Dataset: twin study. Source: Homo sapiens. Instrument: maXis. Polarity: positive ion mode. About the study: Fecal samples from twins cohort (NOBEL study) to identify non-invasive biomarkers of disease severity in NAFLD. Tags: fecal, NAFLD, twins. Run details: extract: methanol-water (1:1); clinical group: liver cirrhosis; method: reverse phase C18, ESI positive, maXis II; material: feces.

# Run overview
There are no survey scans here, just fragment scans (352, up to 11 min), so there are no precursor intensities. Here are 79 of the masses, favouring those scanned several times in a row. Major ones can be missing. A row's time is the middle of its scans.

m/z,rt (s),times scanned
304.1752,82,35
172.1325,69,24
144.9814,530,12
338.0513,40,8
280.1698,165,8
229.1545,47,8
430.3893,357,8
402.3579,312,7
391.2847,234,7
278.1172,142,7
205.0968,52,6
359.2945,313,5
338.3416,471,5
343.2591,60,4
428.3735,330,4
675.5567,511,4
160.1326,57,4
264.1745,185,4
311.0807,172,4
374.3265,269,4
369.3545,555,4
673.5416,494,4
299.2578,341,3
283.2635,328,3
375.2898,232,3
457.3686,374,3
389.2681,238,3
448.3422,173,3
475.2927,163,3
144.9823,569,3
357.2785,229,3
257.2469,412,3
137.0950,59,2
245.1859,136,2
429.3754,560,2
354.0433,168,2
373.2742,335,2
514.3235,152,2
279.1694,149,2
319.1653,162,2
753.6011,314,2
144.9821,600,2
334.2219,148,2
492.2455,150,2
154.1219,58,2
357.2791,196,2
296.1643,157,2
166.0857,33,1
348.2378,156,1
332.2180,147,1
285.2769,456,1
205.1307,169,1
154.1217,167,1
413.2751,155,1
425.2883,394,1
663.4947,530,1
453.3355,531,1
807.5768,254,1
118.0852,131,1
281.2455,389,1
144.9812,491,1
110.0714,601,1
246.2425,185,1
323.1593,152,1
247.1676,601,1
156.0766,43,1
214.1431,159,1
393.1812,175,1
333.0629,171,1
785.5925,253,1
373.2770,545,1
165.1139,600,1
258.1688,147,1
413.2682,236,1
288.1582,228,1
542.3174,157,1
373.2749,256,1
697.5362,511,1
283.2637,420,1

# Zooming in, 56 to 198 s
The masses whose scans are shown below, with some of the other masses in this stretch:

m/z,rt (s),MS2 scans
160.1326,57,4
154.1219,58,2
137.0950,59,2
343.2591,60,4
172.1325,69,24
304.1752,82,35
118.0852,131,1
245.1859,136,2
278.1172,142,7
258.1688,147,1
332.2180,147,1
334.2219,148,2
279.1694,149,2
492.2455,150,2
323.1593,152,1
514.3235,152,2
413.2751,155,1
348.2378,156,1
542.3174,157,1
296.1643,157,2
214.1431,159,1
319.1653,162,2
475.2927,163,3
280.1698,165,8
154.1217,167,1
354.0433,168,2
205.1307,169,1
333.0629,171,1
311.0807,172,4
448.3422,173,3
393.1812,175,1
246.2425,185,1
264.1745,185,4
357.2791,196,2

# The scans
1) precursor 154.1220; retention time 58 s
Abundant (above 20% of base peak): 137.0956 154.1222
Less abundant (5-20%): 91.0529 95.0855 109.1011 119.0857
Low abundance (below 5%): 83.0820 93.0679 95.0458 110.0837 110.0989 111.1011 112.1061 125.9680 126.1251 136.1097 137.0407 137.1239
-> Likely gabapentin, NCC1(CC(=O)O)CCCCC1 (C9H17NO2, [M+H-H2O]+).
Chance of each structure for C9H17NO2 [M+H-H2O]+: 0.79 gabapentin, NCC1(CC(=O)O)CCCCC1 | 0.21 other
Assigned peaks: m/z 154.1222 precursor | m/z 137.0956 C9H13O+ loss of NH3 | m/z 119.0857 C9H11+ loss of H2O + NH3 | m/z 109.1011 C8H13+ loss of CH3NO | m/z 95.0855 C7H11+ loss of C2H5NO | m/z 91.0529 C7H7+

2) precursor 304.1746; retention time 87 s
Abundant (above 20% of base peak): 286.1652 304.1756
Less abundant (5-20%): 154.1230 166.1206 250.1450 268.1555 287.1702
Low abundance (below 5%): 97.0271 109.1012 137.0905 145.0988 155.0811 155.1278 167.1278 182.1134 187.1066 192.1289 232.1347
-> Tentative composition C14H26NO6+. A better scan would help confirm this.
Chance of each structure for C14H25NO6 [M+H]+: 0.19 CC(C)CC1CC(=O)N(CC2(O)OCC(O)C(O)C2O)C1 | 0.81 other
Assigned peaks: m/z 286.1652 C14H24NO5+ loss of H2O | m/z 154.1230 C9H16NO+ loss of C5H10O5 | m/z 97.0271 C5H5O2+

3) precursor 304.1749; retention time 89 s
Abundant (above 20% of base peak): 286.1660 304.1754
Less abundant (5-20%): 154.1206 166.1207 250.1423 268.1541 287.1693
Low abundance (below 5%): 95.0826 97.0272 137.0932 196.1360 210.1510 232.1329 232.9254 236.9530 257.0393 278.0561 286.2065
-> Tentative composition C14H26NO6+. A better scan would help confirm this.

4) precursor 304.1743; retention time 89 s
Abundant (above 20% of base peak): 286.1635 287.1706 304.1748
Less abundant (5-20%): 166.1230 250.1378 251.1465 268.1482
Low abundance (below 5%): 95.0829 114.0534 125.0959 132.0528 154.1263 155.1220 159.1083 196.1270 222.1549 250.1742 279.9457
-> Tentative composition C14H26NO6+. A better scan would help confirm this.
Chance of each structure for C14H25NO6 [M+H]+: 0.19 CC(C)CC1CC(=O)N(CC2(O)OCC(O)C(O)C2O)C1 | 0.81 other
Assigned peaks: m/z 304.1748 precursor | m/z 286.1635 C14H24NO5+ loss of H2O | m/z 251.1465 C11H23O6+ loss of C3H3N | m/z 166.1230 C10H16NO+ loss of C4H10O5

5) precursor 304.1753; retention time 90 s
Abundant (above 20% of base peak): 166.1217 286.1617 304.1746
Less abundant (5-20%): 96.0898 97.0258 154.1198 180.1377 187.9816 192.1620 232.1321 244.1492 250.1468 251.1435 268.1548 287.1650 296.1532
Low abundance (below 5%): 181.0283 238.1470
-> Tentative composition C14H26NO6+. A better scan would help confirm this.

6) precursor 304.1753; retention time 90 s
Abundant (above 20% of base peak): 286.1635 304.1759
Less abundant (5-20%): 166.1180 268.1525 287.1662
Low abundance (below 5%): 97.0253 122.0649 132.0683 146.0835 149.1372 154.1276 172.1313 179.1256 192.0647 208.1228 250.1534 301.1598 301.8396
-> Tentative composition C14H26NO6+. A better scan would help confirm this.
Chance of each structure for C14H25NO6 [M+H]+: 0.19 CC(C)CC1CC(=O)N(CC2(O)OCC(O)C(O)C2O)C1 | 0.81 other
Assigned peaks: m/z 304.1759 precursor | m/z 286.1635 C14H24NO5+ loss of H2O | m/z 268.1525 C14H22NO4+ loss of 2 H2O

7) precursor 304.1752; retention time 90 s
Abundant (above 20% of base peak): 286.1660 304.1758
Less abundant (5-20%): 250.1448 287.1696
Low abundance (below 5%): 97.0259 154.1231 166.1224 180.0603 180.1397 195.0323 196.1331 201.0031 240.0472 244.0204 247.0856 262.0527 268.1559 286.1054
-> Tentative composition C14H26NO6+. A better scan would help confirm this.

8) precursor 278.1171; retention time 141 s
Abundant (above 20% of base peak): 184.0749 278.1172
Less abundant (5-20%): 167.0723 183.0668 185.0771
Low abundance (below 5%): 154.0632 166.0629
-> Ranked ion formulas (unconfirmed): C18H16NO2+, score 0.85. The first would be C18H15NO2 as [M+H]+. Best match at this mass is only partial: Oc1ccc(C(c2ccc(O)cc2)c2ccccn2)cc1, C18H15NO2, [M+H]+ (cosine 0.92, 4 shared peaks).

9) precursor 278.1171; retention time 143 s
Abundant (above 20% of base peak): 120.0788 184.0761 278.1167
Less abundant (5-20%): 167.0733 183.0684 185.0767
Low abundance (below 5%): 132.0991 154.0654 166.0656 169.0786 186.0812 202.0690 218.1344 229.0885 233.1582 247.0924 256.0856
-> Ranked ion formulas (unconfirmed): C18H16NO2+, score 0.86. The first would be C18H15NO2 as [M+H]+. Assuming C18H16NO2+: peaks explained: 184.0761 C12H10NO+, 166.0656 C12H8N+. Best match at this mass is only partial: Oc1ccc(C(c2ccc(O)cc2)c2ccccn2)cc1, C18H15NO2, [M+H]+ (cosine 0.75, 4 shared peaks).

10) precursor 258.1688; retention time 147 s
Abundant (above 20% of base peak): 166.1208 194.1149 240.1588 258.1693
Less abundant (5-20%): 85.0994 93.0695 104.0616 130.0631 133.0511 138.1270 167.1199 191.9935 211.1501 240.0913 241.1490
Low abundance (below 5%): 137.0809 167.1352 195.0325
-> Losses from the precursor: H2O to 240.1588. Fragments with one fitting formula: 138.1270 C9H16N+, 93.0695 C7H9+. No formula scored well. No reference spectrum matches.

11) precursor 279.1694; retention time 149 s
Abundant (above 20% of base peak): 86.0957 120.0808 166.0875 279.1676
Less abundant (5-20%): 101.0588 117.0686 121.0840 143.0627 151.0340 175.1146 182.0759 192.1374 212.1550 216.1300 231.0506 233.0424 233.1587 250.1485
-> Tentatively H-Leu-Phe-OH, CC(C)CC(N)C(=O)NC(Cc1ccccc1)C(=O)O or a related isomer (C15H22N2O3, [M+H]+). Class: Carboxylic acids and derivatives.
Chance of each structure for C15H22N2O3 [M+H]+: 0.22 H-Leu-Phe-OH, CC(C)CC(N)C(=O)NC(Cc1ccccc1)C(=O)O | 0.06 H-Ile-Phe, CCC(C)C(N)C(=O)NC(Cc1ccccc1)C(=O)O | 0.72 other
Assigned peaks: m/z 279.1676 precursor | m/z 192.1374 C12H18NO+ loss of C3H5NO2 | m/z 120.0808 C8H10N+ loss of C7H13NO3 | m/z 117.0686 C9H9+ loss of C6H14N2O3 | m/z 101.0588 C5H9O2+ loss of C10H14N2O | m/z 86.0957 C5H12N+ loss of C10H11NO3

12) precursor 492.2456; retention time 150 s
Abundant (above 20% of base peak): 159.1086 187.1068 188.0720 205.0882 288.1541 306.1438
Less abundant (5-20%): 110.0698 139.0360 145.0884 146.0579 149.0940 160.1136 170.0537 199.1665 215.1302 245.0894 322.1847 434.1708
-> C23H34N5O7+; most likely C23H33N5O7 as [M+H]+. No structure assigned. A better scan would help confirm this.
Chance of each structure for C23H33N5O7 [M+H]+: 0.16 CC(C)C(NC(=O)C(N)CO)C(=O)NC(C(=O)NC(Cc1c[nH]c2ccccc12)C(=O)O)C(C)O (in silico) | 0.84 other
Assigned peaks: m/z 306.1438 C15H20N3O4+ loss of C8H14N2O3 | m/z 288.1541 C12H22N3O5+ | m/z 215.1302 C14H17NO+• | m/z 205.0882 C15H11N+• | m/z 187.1068 C8H15N2O3+ | m/z 149.0940 C8H11N3+• | m/z 145.0884 C10H11N+• | m/z 110.0698 C5H8N3+

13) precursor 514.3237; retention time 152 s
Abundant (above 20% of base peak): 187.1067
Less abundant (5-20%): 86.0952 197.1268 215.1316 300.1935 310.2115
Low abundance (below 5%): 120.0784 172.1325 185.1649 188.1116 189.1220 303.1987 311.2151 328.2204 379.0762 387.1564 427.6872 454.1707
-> Tentative composition C24H44N5O7+.
Chance of each structure for C24H43N5O7 [M+H]+: 0.12 CCC(C)C(NC(=O)C(NC(=O)C(N)CC(C)C)C(C)O)C(=O)N1CCCC1C(=O)NC(C)C(=O)O (in silico) | 0.88 other
Assigned peaks: m/z 310.2115 C16H28N3O3+ | m/z 197.1268 C10H17N2O2+ | m/z 187.1067 C8H15N2O3+ | m/z 86.0952 C5H12N+

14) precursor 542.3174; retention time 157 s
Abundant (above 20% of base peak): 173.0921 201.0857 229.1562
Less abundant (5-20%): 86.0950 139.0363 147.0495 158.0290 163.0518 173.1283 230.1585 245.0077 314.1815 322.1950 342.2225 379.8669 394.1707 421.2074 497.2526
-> Tentative composition C25H44N5O8+.
Assigned peaks: m/z 342.2225 C13H32N3O7+ | m/z 322.1950 C13H28N3O6+ | m/z 229.1562 C14H19N3+• | m/z 201.0857 C8H13N2O4+ | m/z 173.1283 C8H17N2O2+ | m/z 173.0921 C7H13N2O3+ | m/z 158.0290 C2H8NO7+

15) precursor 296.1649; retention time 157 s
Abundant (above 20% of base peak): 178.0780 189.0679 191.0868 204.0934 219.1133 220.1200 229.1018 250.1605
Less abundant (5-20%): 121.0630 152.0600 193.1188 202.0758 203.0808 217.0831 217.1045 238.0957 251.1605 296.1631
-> The ion is C19H22NO2+. A better scan would help confirm this.

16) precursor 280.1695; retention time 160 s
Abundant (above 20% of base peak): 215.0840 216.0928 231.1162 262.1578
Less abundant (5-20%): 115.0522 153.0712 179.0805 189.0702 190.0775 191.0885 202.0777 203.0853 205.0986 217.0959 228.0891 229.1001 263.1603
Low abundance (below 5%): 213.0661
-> Tentative composition C19H22NO+. A better scan would help confirm this.
Assigned peaks: m/z 262.1578 C19H20N+ loss of H2O | m/z 231.1162 C18H15+ | m/z 216.0928 C17H12+• | m/z 203.0853 C16H11+ | m/z 202.0777 C16H10+•

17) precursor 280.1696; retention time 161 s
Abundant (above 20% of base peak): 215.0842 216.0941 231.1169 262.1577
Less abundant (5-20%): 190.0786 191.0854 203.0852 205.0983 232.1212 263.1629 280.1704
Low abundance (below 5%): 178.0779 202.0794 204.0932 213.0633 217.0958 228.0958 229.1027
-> Likely E-10-Hydroxynortriptyline, CNCCC=C1c2ccccc2CC(O)c2ccccc21 (C19H21NO, [M+H]+). A better scan would help confirm this.
Chance of each structure for C19H21NO [M+H]+: 0.73 E-10-Hydroxynortriptyline, CNCCC=C1c2ccccc2CC(O)c2ccccc21 | 0.27 other
Assigned peaks: m/z 280.1704 precursor | m/z 262.1577 C19H20N+ loss of H2O | m/z 231.1169 C18H15+ | m/z 203.0852 C16H11+ | m/z 191.0854 C15H11+ loss of C4H11NO

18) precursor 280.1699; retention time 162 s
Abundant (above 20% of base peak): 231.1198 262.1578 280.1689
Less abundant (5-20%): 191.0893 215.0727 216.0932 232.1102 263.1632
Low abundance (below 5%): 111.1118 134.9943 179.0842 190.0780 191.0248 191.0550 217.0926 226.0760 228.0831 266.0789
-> Likely E-10-Hydroxynortriptyline, CNCCC=C1c2ccccc2CC(O)c2ccccc21 (C19H21NO, [M+H]+). A better scan would help confirm this.
Chance of each structure for C19H21NO [M+H]+: 0.73 E-10-Hydroxynortriptyline, CNCCC=C1c2ccccc2CC(O)c2ccccc21 | 0.27 other
Assigned peaks: m/z 280.1689 precursor | m/z 262.1578 C19H20N+ loss of H2O | m/z 232.1102 C17H14N+ | m/z 216.0932 C17H12+• | m/z 179.0842 C14H11+ loss of C5H11NO

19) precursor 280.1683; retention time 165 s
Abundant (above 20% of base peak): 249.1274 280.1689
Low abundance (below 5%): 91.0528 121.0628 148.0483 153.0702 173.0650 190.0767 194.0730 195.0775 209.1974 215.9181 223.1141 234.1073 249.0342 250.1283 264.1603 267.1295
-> Tentative composition C19H22NO+.
Assigned peaks: m/z 280.1689 precursor | m/z 249.1274 C18H17O+ loss of CH5N | m/z 153.0702 C12H9+ loss of C7H13NO

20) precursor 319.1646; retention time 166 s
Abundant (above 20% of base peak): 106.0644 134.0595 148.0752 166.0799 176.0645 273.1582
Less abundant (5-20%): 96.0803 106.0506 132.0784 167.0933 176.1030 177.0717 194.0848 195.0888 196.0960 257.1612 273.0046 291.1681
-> C17H23N2O4+; most likely C17H22N2O4 as [M+H]+. No structure assigned.
Assigned peaks: m/z 291.1681 C16H23N2O3+ loss of CO | m/z 273.1582 C16H21N2O2+ loss of CH2O2 | m/z 196.0960 C10H14NO3+ loss of C7H9NO | m/z 195.0888 C10H13NO3+• | m/z 167.0933 C9H13NO2+• | m/z 148.0752 C9H10NO+ loss of C8H13NO3 | m/z 134.0595 C8H8NO+ loss of C9H15NO3 | m/z 106.0644 C7H8N+ | m/z 96.0803 C6H10N+

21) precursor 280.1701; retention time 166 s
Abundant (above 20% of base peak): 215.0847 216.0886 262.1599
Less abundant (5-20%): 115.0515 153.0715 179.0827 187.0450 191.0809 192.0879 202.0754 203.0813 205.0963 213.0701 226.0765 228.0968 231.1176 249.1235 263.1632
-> The ion is C19H22NO+. A better scan would help confirm this. Some main peaks are unassigned, so the spectrum may be mixed.

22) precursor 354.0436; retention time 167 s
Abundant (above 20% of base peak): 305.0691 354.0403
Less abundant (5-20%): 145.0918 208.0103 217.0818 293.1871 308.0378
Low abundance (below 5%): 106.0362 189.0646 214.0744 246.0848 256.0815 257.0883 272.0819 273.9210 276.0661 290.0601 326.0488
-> Losses from the precursor: CO to 326.0488, CH2O2 to 308.0378. No formula scored well. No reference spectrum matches.

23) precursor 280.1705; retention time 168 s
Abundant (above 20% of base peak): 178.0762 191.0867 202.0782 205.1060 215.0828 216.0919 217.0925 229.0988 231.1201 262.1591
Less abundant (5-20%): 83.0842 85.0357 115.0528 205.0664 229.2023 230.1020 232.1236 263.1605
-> The ion is C19H22NO+. A better scan would help confirm this. Some main peaks are unassigned, so the spectrum may be mixed.

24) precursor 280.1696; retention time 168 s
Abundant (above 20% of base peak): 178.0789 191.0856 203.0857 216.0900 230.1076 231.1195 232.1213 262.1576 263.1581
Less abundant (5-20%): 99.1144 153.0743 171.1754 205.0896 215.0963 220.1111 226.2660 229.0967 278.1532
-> Losses from the precursor: H2O to 262.1576. No formula scored well. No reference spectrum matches.

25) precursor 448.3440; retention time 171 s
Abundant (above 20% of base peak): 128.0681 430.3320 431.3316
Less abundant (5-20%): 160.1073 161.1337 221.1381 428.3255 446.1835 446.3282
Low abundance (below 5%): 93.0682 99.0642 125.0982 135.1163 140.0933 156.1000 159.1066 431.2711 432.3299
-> The ion is C27H46NO4+. Class: Steroids and steroid derivatives. A better scan would help confirm this.
Assigned peaks: m/z 430.3320 C27H44NO3+ loss of H2O | m/z 135.1163 C10H15+

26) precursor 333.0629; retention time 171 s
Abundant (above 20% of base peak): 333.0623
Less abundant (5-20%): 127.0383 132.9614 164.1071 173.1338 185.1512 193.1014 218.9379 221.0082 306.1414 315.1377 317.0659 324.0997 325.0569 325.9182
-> The ion is C12H14N4NaO4S+. Another ion of the same compound would help confirm this.

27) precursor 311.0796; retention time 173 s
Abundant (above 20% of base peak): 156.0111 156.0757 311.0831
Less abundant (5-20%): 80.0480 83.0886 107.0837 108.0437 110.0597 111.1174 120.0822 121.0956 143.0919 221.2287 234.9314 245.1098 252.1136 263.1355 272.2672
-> Fragments with one fitting formula: 156.0757 C6H10N3O2+, 143.0919 C5H11N4O+, 111.1174 C8H15+. No formula scored well. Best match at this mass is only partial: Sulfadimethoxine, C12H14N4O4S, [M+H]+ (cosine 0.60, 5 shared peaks).

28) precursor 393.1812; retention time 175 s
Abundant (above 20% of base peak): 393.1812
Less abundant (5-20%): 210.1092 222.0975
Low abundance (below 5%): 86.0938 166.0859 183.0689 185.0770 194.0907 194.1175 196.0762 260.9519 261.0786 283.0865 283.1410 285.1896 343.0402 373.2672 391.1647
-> C23H25N2O4+; most likely C23H24N2O4 as [M+H]+. No structure assigned.

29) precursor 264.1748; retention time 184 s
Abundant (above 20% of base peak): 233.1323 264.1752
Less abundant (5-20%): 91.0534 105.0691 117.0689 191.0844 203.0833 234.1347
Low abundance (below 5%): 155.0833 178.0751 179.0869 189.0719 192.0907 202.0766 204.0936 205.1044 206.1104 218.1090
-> The ion is C19H22N+. Class: Dibenzocycloheptenes. A better scan would help confirm this.
Assigned peaks: m/z 264.1752 precursor | m/z 233.1323 C18H17+ loss of CH5N | m/z 191.0844 C15H11+ loss of C4H11N | m/z 117.0689 C9H9+ loss of C10H13N | m/z 105.0691 C8H9+ loss of C11H13N | m/z 91.0534 C7H7+ loss of C12H15N

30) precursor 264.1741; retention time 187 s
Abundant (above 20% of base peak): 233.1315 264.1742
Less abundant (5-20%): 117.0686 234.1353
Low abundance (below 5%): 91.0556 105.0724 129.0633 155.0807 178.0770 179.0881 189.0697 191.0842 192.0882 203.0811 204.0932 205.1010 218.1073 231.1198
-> The ion is C19H22N+. Class: Dibenzocycloheptenes. A better scan would help confirm this.
Assigned peaks: m/z 264.1742 precursor | m/z 233.1315 C18H17+ loss of CH5N | m/z 205.1010 C16H13+ loss of C3H9N | m/z 191.0842 C15H11+ loss of C4H11N | m/z 117.0686 C9H9+ loss of C10H13N

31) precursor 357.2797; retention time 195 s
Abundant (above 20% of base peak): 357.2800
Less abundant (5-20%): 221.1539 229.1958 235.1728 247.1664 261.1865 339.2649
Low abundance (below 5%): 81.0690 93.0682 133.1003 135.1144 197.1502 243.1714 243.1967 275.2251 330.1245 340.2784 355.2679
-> The ion is C24H37O2+. A better scan would help confirm this.

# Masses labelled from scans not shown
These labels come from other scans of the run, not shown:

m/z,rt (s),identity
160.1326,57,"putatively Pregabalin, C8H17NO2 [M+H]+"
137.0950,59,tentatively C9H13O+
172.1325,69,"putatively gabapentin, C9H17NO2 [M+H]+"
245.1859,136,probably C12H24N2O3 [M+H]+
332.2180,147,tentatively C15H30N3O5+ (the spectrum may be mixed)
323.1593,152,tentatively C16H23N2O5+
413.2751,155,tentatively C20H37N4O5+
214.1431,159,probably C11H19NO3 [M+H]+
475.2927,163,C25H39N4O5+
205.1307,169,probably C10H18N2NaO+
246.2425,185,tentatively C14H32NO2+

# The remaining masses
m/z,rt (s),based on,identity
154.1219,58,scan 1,"likely gabapentin, C9H17NO2 [M+H-H2O]+"
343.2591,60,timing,probably [2M+H]+ of the molecule that gives 154.1219 (likely gabapentin)
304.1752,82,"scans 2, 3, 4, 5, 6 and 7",tentatively C14H26NO6+
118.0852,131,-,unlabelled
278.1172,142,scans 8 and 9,unlabelled
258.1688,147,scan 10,unlabelled
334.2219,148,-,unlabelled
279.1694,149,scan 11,"tentatively H-Leu-Phe-OH or an isomer, C15H22N2O3 [M+H]+"
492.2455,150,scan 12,probably C23H33N5O7 [M+H]+
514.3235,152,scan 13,tentatively C24H44N5O7+
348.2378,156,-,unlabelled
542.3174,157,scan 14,tentatively C25H44N5O8+
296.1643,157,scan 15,probably C19H22NO2+
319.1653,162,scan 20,probably C17H22N2O4 [M+H]+
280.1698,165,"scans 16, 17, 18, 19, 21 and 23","likely E-10-Hydroxynortriptyline, C19H21NO [M+H]+"
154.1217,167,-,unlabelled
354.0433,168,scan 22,unlabelled
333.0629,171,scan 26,probably C12H14N4NaO4S+
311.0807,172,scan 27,unlabelled
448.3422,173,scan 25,probably C27H46NO4+
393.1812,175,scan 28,probably C23H24N2O4 [M+H]+
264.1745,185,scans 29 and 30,probably C19H22N+
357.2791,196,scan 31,probably C24H37O2+

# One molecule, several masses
- At 58 s, 2 masses probably come from one molecule, likely gabapentin (C9H17NO2): 154.1219 [M+H-H2O]+ and 343.2591 [2M+H]+.